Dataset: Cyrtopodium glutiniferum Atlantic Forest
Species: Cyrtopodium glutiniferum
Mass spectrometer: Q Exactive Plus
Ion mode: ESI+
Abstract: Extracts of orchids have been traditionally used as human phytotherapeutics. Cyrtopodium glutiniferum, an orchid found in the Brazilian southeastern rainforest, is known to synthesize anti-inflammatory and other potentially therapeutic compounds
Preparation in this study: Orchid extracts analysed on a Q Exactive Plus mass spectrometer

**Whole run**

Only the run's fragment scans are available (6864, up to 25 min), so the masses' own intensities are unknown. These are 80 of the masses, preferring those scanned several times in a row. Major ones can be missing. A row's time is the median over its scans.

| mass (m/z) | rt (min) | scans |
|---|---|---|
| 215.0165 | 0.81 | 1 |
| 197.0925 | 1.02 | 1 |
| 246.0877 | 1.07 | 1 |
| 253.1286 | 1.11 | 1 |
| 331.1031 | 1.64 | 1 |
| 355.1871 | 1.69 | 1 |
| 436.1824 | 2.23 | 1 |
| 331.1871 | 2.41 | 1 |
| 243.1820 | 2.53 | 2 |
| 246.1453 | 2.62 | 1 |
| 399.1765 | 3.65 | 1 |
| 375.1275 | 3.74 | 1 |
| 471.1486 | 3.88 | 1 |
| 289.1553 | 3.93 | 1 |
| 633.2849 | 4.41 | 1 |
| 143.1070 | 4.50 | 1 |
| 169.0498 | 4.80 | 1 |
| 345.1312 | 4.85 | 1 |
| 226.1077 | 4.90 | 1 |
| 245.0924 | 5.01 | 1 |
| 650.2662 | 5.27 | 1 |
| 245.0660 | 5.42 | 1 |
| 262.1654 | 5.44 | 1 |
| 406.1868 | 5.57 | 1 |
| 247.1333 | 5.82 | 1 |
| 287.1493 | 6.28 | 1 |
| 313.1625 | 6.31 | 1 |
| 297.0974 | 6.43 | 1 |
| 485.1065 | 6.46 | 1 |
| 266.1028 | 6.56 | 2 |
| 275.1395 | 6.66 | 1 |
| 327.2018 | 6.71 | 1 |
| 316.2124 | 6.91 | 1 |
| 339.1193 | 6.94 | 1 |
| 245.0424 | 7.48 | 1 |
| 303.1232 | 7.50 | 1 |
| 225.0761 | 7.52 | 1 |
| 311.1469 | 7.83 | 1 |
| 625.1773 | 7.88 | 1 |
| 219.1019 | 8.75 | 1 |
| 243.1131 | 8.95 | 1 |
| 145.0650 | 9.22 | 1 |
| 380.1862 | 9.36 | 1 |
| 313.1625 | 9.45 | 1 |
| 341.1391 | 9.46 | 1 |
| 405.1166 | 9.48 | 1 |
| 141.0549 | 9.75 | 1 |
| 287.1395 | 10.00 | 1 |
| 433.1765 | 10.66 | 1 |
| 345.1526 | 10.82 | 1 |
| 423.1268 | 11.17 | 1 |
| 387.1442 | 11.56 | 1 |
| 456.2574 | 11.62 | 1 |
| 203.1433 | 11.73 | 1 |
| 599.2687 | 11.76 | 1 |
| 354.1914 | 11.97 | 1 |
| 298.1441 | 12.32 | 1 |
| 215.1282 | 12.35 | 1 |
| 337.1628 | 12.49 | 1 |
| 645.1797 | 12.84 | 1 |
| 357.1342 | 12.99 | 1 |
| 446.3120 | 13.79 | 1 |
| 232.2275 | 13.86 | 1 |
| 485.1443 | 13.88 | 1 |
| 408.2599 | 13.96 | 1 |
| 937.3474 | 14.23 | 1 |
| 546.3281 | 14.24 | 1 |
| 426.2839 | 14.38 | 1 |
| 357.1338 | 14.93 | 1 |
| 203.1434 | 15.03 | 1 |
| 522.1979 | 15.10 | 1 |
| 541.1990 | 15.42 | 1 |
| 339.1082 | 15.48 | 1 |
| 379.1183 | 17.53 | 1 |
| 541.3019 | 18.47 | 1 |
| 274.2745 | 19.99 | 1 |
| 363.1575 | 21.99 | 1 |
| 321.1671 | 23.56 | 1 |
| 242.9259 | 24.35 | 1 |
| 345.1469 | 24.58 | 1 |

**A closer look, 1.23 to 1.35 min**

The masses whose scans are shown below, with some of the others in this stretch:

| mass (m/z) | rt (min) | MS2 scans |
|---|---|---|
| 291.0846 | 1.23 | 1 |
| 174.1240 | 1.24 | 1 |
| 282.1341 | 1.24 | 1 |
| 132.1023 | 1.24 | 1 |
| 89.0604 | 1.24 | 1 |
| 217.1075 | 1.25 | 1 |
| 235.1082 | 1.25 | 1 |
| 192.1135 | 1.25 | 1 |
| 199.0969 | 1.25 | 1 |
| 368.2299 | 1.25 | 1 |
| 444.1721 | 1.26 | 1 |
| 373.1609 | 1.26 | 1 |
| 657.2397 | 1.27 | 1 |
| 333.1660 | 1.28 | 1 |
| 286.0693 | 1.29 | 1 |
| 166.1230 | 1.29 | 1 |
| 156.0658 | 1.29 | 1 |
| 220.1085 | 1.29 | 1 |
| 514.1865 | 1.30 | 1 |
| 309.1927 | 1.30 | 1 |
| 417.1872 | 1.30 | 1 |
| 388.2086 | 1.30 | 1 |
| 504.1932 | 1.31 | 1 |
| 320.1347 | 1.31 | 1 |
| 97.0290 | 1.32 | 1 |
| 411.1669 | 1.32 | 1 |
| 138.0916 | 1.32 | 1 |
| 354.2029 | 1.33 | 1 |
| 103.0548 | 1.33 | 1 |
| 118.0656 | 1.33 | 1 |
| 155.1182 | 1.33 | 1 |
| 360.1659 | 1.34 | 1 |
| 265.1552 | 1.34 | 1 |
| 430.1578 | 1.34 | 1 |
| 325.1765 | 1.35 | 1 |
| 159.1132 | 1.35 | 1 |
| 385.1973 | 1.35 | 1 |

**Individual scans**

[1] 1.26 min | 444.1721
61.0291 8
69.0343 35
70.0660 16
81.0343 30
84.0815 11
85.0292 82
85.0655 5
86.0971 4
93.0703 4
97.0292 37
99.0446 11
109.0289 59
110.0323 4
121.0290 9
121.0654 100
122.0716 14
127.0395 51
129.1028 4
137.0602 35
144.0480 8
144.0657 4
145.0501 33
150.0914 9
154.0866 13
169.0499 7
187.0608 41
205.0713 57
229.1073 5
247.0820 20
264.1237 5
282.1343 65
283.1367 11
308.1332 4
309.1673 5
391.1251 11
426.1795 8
Composition C16H30NO13+; not identified further. Confidence 0.98.
Assigned peaks: 61.0291: C2H5O2+; 69.0343: C4H5O+; 81.0343: C5H5O+; 85.0292: C4H5O2+; 85.0655: C5H9O+; 93.0703: C7H9+; 97.0292: C5H5O2+; 99.0446: C5H7O2+; 109.0289: C6H5O2+; 121.0290: C7H5O2+; 121.0654: C8H9O+; 127.0395: C6H7O3+; 137.0602: C8H9O2+; 145.0501: C6H9O4+; 150.0914: C9H12NO+; 154.0866: C8H12NO2+; 169.0499: C8H9O4+; 187.0608: C8H11O5+; 205.0713: C8H13O6+; 229.1073: C11H17O5+; 247.0820: C10H15O7+ (loss of C6H15NO6); 264.1237: C14H18NO4+; 282.1343: C14H20NO5+; 391.1251: C16H23O11+ (loss of 2 H2O + NH3)

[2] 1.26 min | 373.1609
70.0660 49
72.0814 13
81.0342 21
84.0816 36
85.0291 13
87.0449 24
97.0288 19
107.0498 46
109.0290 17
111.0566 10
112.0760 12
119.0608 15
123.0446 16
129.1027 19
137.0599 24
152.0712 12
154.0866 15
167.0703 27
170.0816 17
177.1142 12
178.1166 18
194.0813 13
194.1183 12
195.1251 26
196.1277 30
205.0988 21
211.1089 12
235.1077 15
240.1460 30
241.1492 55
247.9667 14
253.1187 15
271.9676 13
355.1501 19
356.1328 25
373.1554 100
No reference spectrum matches. No confident formula. Neutral losses: C6H10O5 to 211.1089, C8H13NO5 to 170.0816. Fragments with one fitting formula: 170.0816 C8H12NO3+, 154.0866 C8H12NO2+, 152.0712 C8H10NO2+, 129.1027 C6H13N2O+, 123.0446 C7H7O2+, 119.0608 C7H7N2+, 112.0760 C6H10NO+, 109.0290 C6H5O2+, 107.0498 C7H7O+, 97.0288 C5H5O2+, 87.0449 C4H7O2+, 85.0291 C4H5O2+, 84.0816 C5H10N+, 81.0342 C5H5O+, 72.0814 C4H10N+, 70.0660 C4H8N+.

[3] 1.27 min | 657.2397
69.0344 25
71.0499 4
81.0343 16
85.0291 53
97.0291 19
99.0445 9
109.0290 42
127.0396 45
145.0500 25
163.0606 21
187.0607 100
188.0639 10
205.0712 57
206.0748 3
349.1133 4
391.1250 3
Composition C30H41O16+; not identified further. Confidence 0.97.
Assigned peaks: 69.0344: C4H5O+; 81.0343: C5H5O+; 85.0291: C4H5O2+; 97.0291: C5H5O2+; 99.0445: C5H7O2+; 109.0290: C6H5O2+; 127.0396: C6H7O3+; 145.0500: C6H9O4+; 163.0606: C6H11O5+; 187.0607: C8H11O5+; 205.0712: C8H13O6+

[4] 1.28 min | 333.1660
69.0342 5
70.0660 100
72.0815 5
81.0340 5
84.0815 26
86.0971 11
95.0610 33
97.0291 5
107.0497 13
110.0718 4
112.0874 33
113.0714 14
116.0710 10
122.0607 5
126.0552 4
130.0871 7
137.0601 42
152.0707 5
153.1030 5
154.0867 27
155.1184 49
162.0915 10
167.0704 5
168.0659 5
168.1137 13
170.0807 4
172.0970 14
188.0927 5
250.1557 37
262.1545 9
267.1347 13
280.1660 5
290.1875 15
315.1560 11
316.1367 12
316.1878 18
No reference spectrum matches. No confident formula. Neutral losses: H2O to 315.1560. Fragments with one fitting formula: 168.1137 C8H14N3O+, 155.1184 C8H15N2O+, 154.0867 C8H12NO2+, 153.1030 C8H13N2O+, 130.0871 C6H12NO2+, 116.0710 C5H10NO2+, 113.0714 C5H9N2O+, 112.0874 C5H10N3+, 107.0497 C7H7O+, 97.0291 C5H5O2+, 95.0610 C5H7N2+, 86.0971 C5H12N+, 84.0815 C5H10N+, 81.0340 C5H5O+, 72.0815 C4H10N+.

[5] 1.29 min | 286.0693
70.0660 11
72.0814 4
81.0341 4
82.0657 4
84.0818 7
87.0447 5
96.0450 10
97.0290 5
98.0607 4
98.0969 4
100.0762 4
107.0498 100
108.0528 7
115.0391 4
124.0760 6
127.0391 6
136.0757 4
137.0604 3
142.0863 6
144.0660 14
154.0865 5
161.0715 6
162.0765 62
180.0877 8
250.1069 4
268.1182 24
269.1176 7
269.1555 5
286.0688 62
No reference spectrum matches. Candidate ion formulas, none certain: C8H17NO8P+, score 0.35. Fragments with one fitting formula: 144.0660 C6H10NO3+, 124.0760 C7H10NO+, 107.0498 C7H7O+, 96.0450 C5H6NO+.

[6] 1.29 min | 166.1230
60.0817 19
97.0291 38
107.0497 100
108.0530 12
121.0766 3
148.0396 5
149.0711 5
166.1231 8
Composition C10H16NO+; not identified further. Confidence 1.00.
Assigned peaks: 60.0817: C3H10N+ (loss of C7H6O); 107.0497: C7H7O+ (loss of C3H9N); 166.1231: C10H16NO+ (precursor)

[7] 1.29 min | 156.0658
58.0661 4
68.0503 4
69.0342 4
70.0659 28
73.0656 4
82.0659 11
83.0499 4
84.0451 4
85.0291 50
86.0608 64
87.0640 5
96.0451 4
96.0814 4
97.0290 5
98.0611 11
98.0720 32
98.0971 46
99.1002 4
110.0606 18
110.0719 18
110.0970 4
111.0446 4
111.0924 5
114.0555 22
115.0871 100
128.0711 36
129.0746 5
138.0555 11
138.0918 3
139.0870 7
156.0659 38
Composition C7H10NO3+; not identified further. Confidence 0.99.
Assigned peaks: 58.0661: C3H8N+ (loss of C4H2O3); 68.0503: C4H6N+ (loss of C3H4O3); 70.0659: C4H8N+ (loss of C3H2O3); 73.0656: C4H9O+ (loss of C3HNO2); 82.0659: C5H8N+ (loss of C2H2O3); 85.0291: C4H5O2+ (loss of C3H5NO); 86.0608: C4H8NO+ (loss of C3H2O2); 97.0290: C5H5O2+ (loss of C2H5NO); 98.0611: C5H8NO+ (loss of C2H2O2); 110.0606: C6H8NO+ (loss of CH2O2); 111.0446: C6H7O2+ (loss of CH3NO); 114.0555: C5H8NO2+ (loss of C2H2O); 128.0711: C6H10NO2+ (loss of CO); 138.0555: C7H8NO2+ (loss of H2O); 156.0659: C7H10NO3+ (precursor)

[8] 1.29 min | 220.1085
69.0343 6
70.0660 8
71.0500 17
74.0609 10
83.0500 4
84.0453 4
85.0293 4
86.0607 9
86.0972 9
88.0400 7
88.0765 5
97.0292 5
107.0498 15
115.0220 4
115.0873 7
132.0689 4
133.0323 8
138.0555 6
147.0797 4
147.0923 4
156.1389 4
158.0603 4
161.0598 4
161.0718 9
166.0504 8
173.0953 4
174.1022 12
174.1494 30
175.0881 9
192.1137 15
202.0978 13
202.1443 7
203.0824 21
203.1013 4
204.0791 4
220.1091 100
Likely formula C11H13N3O2 ([M+H]+, ion C11H14N3O2+). Confidence 0.72.
Assigned peaks: 69.0343: C4H5O+ (loss of C7H9N3O); 70.0660: C4H8N+ (loss of C7H6N2O2); 71.0500: C4H7O+ (loss of C7H7N3O); 74.0609: C3H8NO+ (loss of C8H6N2O); 83.0500: C5H7O+ (loss of C6H7N3O); 84.0453: C4H6NO+ (loss of C7H8N2O); 85.0293: C4H5O2+ (loss of C7H9N3); 86.0607: C4H8NO+ (loss of C7H6N2O); 88.0400: C3H6NO2+ (loss of C8H8N2); 88.0765: C4H10NO+ (loss of C7H4N2O); 97.0292: C5H5O2+ (loss of C6H9N3); 107.0498: C7H7O+ (loss of C4H7N3O); 115.0873: C5H11N2O+ (loss of C6H3NO); 132.0689: C8H8N2+•; 138.0555: C7H8NO2+ (loss of C4H6N2); 147.0797: C8H9N3+•; 147.0923: C9H11N2+ (loss of C2H3NO2); 158.0603: C10H8NO+ (loss of CH6N2O); 161.0598: C10H9O2+ (loss of CH5N3); 161.0718: C9H9N2O+ (loss of C2H5NO); 173.0953: C10H11N3+•; 175.0881: C10H11N2O+ (loss of CH3NO); 192.1137: C10H14N3O+ (loss of CO); 202.0978: C11H12N3O+ (loss of H2O); 203.0824: C11H11N2O2+ (loss of NH3); 220.1091: C11H14N3O2+ (precursor)

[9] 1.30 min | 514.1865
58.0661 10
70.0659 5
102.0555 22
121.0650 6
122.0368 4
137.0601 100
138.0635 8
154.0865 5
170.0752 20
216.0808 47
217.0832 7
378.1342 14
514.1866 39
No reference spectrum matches. No confident formula. Fragments with one fitting formula: 121.0650 C8H9O+, 102.0555 C4H8NO2+.

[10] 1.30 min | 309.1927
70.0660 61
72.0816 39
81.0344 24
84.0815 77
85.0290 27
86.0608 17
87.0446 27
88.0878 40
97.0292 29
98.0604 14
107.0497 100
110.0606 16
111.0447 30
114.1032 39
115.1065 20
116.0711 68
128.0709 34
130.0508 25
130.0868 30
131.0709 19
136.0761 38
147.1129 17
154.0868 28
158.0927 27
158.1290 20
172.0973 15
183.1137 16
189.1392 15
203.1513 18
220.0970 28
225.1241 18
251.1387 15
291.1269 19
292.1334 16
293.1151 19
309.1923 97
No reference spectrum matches. Candidate ion formulas, none certain: C15H25N4O3+, score 0.56. If right, neutral C15H24N4O3, [M+H]+. Under C15H25N4O3+: assigned product ions: 225.1241 C11H17N2O3+, 203.1513 C8H19N4O2+, 189.1392 C12H17N2+, 183.1137 C9H15N2O2+, 172.0973 C8H14NO3+, 158.1290 C7H16N3O+, 158.0927 C6H12N3O2+, 154.0868 C8H12NO2+, 147.1129 C6H15N2O2+, 136.0761 C8H10NO+, 131.0709 C6H11O3+, 130.0868 C6H12NO2+, 130.0508 C5H8NO3+, 128.0709 C6H10NO2+, 116.0711 C5H10NO2+, 114.1032 C5H12N3+, 111.0447 C6H7O2+, 110.0606 C6H8NO+, 107.0497 C7H7O+, 98.0604 C5H8NO+, 97.0292 C5H5O2+, 88.0878 C3H10N3+, 87.0446 C4H7O2+, 86.0608 C4H8NO+, 85.0290 C4H5O2+, 84.0815 C5H10N+, 81.0344 C5H5O+, 72.0816 C4H10N+, 70.0660 C4H8N+.

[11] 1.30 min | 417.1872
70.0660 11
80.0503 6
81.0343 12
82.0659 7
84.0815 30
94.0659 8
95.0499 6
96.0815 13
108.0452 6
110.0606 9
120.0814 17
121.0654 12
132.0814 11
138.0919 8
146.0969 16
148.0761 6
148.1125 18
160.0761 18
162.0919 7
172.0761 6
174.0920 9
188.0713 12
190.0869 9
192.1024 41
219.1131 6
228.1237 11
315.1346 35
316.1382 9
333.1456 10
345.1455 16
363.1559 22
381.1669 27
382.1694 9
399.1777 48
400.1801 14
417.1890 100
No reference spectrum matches. No confident formula. Neutral losses: H2O to 399.1777, 2 H2O to 381.1669, 3 H2O to 363.1559. Fragments with one fitting formula: 172.0761 C11H10NO+, 162.0919 C10H12NO+, 160.0761 C10H10NO+, 148.1125 C10H14N+, 148.0761 C9H10NO+, 146.0969 C10H12N+, 138.0919 C8H12NO+, 132.0814 C9H10N+, 121.0654 C8H9O+, 120.0814 C8H10N+, 110.0606 C6H8NO+, 108.0452 C6H6NO+, 96.0815 C6H10N+, 95.0499 C6H7O+, 94.0659 C6H8N+, 84.0815 C5H10N+, 82.0659 C5H8N+, 81.0343 C5H5O+, 80.0503 C5H6N+.

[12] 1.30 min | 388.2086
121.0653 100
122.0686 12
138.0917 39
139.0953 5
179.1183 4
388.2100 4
Ion formula probably C17H30N3O7+. Another ion of the same compound would help confirm this. Confidence 0.70.
Assigned peaks: 121.0653: C8H9O+; 138.0917: C8H12NO+; 179.1183: C10H15N2O+; 388.2100: C17H30N3O7+ (precursor)

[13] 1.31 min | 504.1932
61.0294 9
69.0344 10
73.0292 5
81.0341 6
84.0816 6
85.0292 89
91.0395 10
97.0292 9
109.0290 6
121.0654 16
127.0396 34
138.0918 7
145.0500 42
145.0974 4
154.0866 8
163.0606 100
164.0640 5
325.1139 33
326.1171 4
Ion formula probably C18H34NO15+. Confidence 0.79.
Assigned peaks: 61.0294: C2H5O2+; 69.0344: C4H5O+; 73.0292: C3H5O2+; 81.0341: C5H5O+; 85.0292: C4H5O2+; 91.0395: C3H7O3+; 97.0292: C5H5O2+; 109.0290: C6H5O2+; 121.0654: C8H9O+; 127.0396: C6H7O3+; 145.0500: C6H9O4+; 154.0866: C8H12NO2+; 163.0606: C6H11O5+; 325.1139: C12H21O10+ (loss of C6H13NO5)

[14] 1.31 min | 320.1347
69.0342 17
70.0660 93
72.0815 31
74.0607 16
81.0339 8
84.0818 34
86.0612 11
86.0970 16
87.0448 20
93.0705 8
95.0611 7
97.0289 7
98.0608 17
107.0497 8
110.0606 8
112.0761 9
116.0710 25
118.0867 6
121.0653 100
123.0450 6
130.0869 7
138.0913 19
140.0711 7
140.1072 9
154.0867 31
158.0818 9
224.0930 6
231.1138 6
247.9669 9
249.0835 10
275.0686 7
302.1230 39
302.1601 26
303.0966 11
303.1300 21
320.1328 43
Ion formula probably C13H22NO8+. Confidence 0.77.
Assigned peaks: 69.0342: C4H5O+; 70.0660: C4H8N+; 72.0815: C4H10N+; 74.0607: C3H8NO+; 81.0339: C5H5O+; 84.0818: C5H10N+; 86.0612: C4H8NO+; 86.0970: C5H12N+; 87.0448: C4H7O2+; 93.0705: C7H9+; 97.0289: C5H5O2+; 98.0608: C5H8NO+; 107.0497: C7H7O+; 110.0606: C6H8NO+; 112.0761: C6H10NO+; 116.0710: C5H10NO2+; 118.0867: C5H12NO2+; 121.0653: C8H9O+ (loss of C5H13NO7); 123.0450: C7H7O2+ (loss of C6H15NO6); 130.0869: C6H12NO2+ (loss of C7H10O6); 138.0913: C8H12NO+ (loss of C5H10O7); 140.0711: C7H10NO2+ (loss of C6H12O6); 140.1072: C8H14NO+ (loss of C5H8O7); 154.0867: C8H12NO2+ (loss of C5H10O6); 158.0818: C7H12NO3+ (loss of C6H10O5); 224.0930: C11H14NO4+; 320.1328: C13H22NO8+ (precursor)

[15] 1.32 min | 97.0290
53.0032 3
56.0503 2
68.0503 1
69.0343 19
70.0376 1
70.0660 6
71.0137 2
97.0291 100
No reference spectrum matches. No confident formula. Neutral losses: CO to 69.0343.

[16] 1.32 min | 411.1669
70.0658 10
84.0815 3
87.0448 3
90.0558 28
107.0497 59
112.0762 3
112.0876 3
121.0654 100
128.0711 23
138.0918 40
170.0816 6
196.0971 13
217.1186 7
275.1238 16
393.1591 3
Ion formula probably C21H23N4O5+. Confidence 0.62.
Assigned peaks: 70.0658: C4H8N+; 90.0558: C3H8NO2+; 107.0497: C7H7O+; 121.0654: C8H9O+; 128.0711: C6H10NO2+; 138.0918: C8H12NO+; 170.0816: C8H12NO3+; 196.0971: C10H14NO3+; 217.1186: C9H17N2O4+ (loss of C12H6N2O)

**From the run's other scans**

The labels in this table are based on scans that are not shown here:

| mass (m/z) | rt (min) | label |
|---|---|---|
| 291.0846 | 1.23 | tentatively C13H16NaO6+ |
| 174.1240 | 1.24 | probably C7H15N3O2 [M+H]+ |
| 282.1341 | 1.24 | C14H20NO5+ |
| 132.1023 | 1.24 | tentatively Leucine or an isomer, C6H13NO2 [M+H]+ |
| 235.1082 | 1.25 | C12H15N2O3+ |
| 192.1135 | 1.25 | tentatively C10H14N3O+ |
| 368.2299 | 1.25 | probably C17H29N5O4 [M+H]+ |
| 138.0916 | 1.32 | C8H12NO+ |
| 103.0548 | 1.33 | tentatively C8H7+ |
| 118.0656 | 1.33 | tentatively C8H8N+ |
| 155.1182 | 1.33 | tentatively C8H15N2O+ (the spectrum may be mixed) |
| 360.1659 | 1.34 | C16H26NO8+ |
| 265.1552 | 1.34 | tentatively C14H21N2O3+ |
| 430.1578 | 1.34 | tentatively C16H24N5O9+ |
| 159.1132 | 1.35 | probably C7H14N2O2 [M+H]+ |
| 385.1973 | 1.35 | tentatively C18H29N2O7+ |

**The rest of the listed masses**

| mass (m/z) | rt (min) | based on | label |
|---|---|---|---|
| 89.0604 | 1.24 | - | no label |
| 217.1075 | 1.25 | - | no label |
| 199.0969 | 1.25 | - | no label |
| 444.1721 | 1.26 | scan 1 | C16H30NO13+ |
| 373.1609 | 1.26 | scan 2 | no label |
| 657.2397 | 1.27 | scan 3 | C30H41O16+ |
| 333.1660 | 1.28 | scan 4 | no label |
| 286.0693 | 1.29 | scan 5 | no label |
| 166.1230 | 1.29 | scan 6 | C10H16NO+ |
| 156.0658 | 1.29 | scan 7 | C7H10NO3+ |
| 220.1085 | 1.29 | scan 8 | probably C11H13N3O2 [M+H]+ |
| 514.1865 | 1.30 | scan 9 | no label |
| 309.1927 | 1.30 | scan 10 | no label |
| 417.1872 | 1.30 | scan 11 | no label |
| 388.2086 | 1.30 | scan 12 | tentatively C17H30N3O7+ |
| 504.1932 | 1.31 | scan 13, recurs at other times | tentatively C18H34NO15+ (perhaps background, or a peak's tail) |
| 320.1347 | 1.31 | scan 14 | tentatively C13H22NO8+ |
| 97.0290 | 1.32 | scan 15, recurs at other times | no label (perhaps background, or a peak's tail) |
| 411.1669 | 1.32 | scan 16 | tentatively C21H23N4O5+ |
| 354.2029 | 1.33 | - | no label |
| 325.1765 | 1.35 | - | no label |